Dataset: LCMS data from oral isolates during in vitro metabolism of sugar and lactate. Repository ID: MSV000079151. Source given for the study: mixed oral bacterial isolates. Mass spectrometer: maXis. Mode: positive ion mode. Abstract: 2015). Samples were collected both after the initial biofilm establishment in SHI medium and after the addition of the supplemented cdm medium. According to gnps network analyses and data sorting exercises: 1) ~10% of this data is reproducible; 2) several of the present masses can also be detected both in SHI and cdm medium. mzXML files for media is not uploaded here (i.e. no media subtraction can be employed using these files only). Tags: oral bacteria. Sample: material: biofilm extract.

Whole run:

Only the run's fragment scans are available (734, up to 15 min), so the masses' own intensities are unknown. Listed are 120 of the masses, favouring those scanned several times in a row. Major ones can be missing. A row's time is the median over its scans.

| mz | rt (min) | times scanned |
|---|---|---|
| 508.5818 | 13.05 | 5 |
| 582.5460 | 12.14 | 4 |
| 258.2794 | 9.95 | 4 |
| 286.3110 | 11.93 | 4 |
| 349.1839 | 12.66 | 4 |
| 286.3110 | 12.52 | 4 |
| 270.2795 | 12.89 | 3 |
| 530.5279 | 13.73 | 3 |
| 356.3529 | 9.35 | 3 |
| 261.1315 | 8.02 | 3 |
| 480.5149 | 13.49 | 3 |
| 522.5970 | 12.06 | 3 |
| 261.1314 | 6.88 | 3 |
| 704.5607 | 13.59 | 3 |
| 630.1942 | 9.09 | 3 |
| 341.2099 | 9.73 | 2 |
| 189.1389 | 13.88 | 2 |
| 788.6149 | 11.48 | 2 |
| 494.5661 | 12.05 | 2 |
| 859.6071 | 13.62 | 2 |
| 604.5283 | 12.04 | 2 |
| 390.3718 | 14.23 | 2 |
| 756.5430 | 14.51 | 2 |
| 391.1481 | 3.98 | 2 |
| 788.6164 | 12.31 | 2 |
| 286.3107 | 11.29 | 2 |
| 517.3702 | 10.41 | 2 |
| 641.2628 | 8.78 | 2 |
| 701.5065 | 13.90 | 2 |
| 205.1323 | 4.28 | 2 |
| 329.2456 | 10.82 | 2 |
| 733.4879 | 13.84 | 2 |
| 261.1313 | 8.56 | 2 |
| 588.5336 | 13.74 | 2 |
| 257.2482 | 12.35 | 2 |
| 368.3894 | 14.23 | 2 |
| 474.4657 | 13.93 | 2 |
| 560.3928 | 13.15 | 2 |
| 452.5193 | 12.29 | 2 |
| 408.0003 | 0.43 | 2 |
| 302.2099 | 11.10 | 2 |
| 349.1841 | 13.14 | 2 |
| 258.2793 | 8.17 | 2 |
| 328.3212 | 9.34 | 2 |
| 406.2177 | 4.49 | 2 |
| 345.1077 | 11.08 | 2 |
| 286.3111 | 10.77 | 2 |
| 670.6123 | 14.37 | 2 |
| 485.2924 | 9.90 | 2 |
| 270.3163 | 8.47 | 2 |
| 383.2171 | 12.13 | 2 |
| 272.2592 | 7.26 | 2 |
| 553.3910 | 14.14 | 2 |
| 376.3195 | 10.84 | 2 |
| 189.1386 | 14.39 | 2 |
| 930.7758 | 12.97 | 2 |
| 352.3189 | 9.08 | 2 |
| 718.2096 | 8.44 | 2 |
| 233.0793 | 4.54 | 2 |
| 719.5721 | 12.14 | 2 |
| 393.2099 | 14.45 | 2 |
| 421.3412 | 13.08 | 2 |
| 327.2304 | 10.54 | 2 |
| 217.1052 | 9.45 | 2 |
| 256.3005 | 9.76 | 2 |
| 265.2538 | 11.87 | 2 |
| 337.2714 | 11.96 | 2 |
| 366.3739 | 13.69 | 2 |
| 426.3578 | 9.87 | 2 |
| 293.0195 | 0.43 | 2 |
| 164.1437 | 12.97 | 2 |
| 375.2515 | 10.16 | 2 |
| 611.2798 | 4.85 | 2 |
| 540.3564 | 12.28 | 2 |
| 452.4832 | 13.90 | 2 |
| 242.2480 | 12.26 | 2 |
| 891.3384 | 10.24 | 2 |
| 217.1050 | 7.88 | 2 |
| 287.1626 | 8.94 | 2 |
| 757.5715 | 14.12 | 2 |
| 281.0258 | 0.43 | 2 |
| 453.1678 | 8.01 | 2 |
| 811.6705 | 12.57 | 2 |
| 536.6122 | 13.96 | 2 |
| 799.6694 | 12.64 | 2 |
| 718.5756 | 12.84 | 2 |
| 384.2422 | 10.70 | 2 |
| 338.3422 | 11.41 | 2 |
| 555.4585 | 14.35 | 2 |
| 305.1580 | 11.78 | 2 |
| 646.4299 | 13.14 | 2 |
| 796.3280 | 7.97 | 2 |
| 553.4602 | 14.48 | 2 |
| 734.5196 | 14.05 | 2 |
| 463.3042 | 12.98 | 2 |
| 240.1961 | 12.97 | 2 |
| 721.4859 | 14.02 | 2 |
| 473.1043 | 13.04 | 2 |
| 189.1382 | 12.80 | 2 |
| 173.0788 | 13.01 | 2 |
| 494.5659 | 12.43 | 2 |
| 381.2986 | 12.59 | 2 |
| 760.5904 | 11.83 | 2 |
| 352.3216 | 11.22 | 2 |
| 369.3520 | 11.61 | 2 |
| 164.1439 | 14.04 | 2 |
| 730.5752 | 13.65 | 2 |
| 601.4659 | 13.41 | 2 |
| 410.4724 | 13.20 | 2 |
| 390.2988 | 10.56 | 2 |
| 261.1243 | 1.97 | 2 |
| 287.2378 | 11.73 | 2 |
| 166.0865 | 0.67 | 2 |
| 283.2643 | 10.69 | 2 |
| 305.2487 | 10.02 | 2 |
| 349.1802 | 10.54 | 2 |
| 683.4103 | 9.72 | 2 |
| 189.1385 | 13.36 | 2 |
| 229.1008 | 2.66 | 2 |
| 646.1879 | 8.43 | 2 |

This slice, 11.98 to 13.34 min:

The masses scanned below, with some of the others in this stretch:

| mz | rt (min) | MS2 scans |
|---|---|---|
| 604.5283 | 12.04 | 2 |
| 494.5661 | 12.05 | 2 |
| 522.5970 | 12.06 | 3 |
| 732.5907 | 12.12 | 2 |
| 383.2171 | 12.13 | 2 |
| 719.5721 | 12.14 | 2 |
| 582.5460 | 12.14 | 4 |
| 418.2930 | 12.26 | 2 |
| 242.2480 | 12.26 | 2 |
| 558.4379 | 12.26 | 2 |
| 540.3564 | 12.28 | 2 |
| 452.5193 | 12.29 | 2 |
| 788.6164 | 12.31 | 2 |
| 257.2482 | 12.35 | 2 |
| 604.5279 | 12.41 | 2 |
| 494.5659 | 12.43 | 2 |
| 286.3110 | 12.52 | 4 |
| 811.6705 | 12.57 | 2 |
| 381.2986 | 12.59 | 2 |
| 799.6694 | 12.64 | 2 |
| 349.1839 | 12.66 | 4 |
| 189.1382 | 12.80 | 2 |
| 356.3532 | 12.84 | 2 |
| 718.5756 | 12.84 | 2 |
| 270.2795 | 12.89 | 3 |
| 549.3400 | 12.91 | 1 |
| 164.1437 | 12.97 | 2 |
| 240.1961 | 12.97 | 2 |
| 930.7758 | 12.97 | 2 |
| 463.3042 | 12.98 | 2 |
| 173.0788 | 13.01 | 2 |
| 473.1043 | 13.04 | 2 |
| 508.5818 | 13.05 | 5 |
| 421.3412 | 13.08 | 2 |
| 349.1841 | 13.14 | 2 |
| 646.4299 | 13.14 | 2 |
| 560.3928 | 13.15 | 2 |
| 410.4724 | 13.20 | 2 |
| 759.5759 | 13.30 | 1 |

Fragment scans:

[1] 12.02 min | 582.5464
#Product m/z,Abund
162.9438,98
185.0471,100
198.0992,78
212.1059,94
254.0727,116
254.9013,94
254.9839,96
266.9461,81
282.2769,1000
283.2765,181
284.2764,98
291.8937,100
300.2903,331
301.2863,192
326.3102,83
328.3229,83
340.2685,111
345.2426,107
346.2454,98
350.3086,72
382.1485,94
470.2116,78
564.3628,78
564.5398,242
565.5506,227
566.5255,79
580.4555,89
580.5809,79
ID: Likely the lipid Cer 36:1;O3 (C36H71NO4, [M+H]+).
Assigned peaks:
- 564.5398: C36H70NO3+ (loss of H2O)
- 328.3229: C20H42NO2+
- 301.2863: C22H37+
- 300.2903: C18H38NO2+
- 282.2769: C18H36NO+

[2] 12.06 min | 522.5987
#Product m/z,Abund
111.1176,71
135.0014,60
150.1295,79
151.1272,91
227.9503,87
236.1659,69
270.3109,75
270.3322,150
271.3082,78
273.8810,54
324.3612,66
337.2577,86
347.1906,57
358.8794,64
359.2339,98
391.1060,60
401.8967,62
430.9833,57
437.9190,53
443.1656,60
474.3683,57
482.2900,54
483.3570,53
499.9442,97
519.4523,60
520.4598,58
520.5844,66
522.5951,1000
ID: Tentative composition C36H76N+. A better scan would help confirm this.

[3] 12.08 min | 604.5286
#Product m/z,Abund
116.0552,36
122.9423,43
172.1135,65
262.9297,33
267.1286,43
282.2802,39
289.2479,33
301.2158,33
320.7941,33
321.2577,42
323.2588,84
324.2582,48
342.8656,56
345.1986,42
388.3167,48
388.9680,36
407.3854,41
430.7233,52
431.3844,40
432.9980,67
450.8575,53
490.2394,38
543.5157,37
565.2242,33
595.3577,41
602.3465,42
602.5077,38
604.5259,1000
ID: Ion formula C36H71NNaO4+; adduct and structure open. Another ion of the same compound would help confirm this.

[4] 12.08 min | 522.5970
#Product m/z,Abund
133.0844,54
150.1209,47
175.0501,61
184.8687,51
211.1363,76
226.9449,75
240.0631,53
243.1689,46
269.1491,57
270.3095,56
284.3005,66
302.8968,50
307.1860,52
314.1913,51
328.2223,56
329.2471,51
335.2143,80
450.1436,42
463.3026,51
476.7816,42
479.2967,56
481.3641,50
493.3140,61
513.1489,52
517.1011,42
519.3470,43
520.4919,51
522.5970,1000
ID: Tentative composition C36H76N+. A better scan would help confirm this.

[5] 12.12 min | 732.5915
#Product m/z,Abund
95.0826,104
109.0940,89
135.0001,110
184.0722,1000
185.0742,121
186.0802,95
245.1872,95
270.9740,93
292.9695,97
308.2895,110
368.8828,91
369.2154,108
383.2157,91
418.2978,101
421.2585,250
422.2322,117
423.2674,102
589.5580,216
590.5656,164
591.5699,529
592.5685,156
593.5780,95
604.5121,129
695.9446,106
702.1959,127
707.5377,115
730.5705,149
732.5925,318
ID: Tentative composition C41H83NO7P+.
Assigned peaks:
- 732.5925: C41H83NO7P+ precursor
- 592.5685: C38H74NO3+
- 591.5699: C39H75O3+
- 590.5656: C35H77NO3P+
- 589.5580: C39H73O3+
- 422.2322: C19H37NO7P+
- 369.2154: C20H34O4P+
- 245.1872: C17H25O+
- 184.0722: C5H15NO4P+

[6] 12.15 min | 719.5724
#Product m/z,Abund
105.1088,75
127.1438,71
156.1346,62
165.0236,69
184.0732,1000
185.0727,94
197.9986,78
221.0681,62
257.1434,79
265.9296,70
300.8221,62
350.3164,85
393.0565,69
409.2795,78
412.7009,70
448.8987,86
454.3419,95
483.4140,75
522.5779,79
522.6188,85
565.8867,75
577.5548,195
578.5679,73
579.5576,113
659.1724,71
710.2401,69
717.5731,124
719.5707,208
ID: Tentatively the lipid SM 34:1;O3 (C39H79N2O7P, [M+H]+).
Assigned peaks:
- 719.5707: C39H80N2O7P+ precursor
- 483.4140: C28H55N2O4+
- 409.2795: C19H42N2O5P+

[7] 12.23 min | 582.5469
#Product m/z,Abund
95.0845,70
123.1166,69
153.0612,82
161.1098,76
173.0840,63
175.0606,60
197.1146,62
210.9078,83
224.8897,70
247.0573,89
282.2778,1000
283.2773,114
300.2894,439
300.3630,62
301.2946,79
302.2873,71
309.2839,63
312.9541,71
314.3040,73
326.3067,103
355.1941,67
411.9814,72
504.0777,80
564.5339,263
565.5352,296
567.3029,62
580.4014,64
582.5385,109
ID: Likely the lipid Cer 36:1;O3 (C36H71NO4, [M+H]+).
Assigned peaks:
- 582.5385: C36H72NO4+ precursor
- 564.5339: C36H70NO3+ (loss of H2O)
- 326.3067: C20H40NO2+
- 314.3040: C19H40NO2+
- 300.2894: C18H38NO2+
- 282.2778: C18H36NO+
- 197.1146: C11H17O3+
- 123.1166: C9H15+
- 95.0845: C7H11+

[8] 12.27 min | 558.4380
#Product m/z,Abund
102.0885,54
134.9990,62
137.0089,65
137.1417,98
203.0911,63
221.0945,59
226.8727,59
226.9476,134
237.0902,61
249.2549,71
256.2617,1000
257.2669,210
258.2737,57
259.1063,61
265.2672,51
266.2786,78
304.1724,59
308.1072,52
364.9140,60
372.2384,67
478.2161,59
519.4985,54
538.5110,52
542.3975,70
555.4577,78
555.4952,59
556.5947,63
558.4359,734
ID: Formula candidates: C31H60NO7+, score 0.25. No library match.

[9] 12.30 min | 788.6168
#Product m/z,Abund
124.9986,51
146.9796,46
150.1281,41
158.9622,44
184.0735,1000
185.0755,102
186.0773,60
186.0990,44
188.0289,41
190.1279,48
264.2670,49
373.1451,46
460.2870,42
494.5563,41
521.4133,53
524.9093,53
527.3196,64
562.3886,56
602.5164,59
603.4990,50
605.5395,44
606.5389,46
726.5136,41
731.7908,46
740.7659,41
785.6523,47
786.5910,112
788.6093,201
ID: C44H87NO8P+; most likely C44H86NO8P as [M+H]+. No structure assigned.
Assigned peaks:
- 788.6093: C44H87NO8P+ precursor
- 562.3886: C29H57NO7P+
- 521.4133: C32H57O5+
- 264.2670: C18H34N+
- 150.1281: C10H16N+
- 124.9986: C2H6O4P+

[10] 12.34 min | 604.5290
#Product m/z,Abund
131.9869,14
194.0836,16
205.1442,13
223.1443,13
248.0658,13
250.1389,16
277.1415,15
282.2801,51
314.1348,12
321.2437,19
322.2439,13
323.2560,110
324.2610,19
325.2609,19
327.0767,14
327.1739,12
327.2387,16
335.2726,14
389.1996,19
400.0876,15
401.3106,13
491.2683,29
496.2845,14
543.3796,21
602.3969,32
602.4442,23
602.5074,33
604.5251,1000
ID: Ion formula C36H71NNaO4+; adduct and structure open. Another ion of the same compound would help confirm this.

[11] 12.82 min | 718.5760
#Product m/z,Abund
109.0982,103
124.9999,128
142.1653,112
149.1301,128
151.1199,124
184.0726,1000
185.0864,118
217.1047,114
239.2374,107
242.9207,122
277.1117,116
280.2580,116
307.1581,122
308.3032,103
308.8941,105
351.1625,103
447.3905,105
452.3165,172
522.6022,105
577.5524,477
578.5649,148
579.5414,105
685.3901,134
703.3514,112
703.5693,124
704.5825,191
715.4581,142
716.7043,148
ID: Tentative composition C40H81NO7P+.

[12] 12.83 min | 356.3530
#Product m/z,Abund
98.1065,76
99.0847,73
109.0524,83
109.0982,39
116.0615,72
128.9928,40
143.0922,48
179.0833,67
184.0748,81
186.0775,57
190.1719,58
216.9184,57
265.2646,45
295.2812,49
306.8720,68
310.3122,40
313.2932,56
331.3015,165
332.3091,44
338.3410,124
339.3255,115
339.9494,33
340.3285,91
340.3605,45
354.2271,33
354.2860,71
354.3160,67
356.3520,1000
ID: Precursor loses NH3 to 339.3255, H2O to 338.3410. No formula scored well. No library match.

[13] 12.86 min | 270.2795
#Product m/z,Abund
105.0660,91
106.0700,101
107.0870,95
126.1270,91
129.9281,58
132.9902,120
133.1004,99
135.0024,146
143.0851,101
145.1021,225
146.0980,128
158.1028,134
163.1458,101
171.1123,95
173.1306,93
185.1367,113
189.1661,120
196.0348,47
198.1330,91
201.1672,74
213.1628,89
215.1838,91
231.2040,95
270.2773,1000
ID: Fragments with one fitting formula: 126.1270 C8H16N+. No formula scored well. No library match.

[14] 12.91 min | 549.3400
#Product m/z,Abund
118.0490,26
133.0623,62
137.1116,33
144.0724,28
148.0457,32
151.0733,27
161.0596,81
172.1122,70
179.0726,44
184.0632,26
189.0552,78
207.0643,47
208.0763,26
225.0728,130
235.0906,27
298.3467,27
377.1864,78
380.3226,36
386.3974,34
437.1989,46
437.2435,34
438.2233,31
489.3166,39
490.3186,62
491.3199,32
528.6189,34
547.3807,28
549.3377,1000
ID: Precursor loses C2H4O2 to 489.3166. Fragments with one fitting formula: 118.0490 C4H8NO3+. No formula scored well. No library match.

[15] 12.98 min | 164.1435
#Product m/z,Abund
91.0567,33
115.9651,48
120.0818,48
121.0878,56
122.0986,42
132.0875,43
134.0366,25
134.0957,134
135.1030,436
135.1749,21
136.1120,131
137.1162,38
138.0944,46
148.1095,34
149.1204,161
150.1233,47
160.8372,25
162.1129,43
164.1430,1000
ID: C11H18N+; most likely C11H17N as [M+H]+. No structure assigned. A better scan would help confirm this.
Assigned peaks:
- 164.1430: C11H18N+ precursor
- 136.1120: C9H14N+ (loss of C2H4)
- 134.0957: C9H12N+ (loss of C2H6)
- 120.0818: C8H10N+ (loss of C3H8)

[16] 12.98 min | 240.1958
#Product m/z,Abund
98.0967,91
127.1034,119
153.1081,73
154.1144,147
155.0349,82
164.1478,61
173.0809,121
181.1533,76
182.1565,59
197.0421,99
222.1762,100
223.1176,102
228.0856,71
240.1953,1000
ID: Tentative composition C14H26NO2+. A better scan would help confirm this.

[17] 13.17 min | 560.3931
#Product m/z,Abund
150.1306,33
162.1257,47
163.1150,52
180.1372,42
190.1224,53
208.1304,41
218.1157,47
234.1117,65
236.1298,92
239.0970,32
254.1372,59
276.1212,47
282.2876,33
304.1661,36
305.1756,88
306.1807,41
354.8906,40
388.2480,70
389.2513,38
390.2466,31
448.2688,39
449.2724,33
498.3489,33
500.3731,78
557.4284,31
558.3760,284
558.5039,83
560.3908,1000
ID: Precursor loses C2H4O2 to 500.3731. Formula candidates: C33H54NO6+, score 0.15. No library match.

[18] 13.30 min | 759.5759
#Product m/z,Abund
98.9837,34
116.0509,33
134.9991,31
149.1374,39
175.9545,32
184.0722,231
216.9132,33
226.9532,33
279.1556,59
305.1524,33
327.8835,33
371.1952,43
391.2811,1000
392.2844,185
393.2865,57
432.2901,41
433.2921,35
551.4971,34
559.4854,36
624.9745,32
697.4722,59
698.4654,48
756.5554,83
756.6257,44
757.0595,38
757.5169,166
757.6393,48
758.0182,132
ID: Formula candidates: C44H80NaO8+, score 0.09. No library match.

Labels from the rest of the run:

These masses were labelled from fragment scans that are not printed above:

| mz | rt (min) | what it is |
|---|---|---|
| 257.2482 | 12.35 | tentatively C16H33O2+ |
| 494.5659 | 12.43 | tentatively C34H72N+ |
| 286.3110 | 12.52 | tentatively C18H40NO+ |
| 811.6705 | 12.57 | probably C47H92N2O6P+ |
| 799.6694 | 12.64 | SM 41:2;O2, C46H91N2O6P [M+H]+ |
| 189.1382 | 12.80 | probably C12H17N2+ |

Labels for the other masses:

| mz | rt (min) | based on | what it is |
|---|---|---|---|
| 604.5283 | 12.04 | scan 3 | probably C36H71NNaO4+ |
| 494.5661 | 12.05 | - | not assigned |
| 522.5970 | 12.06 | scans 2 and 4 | tentatively C36H76N+ |
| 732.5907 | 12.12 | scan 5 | tentatively C41H83NO7P+ |
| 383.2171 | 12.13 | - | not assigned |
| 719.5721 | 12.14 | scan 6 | tentatively SM 34:1;O3, C39H79N2O7P [M+H]+ |
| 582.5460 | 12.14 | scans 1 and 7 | likely Cer 36:1;O3, C36H71NO4 [M+H]+ |
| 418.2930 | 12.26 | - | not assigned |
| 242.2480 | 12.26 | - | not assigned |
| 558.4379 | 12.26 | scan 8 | not assigned |
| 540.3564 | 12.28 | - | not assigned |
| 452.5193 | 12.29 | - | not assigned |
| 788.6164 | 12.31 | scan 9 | probably C44H86NO8P [M+H]+ |
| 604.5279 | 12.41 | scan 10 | probably C36H71NNaO4+ |
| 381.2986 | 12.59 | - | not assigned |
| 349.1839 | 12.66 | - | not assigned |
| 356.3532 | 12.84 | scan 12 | not assigned |
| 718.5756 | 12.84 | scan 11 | tentatively C40H81NO7P+ |
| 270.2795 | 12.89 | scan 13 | not assigned |
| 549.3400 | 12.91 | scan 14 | not assigned |
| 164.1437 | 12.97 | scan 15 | probably C11H17N [M+H]+ |
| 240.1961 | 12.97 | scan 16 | tentatively C14H26NO2+ |
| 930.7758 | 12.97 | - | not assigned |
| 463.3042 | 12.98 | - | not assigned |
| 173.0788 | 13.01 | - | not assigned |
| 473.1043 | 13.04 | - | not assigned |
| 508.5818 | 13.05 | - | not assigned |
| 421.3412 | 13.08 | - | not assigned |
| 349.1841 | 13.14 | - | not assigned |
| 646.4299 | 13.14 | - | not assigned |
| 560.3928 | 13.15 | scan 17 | not assigned |
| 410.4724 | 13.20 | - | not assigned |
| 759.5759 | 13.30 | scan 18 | not assigned |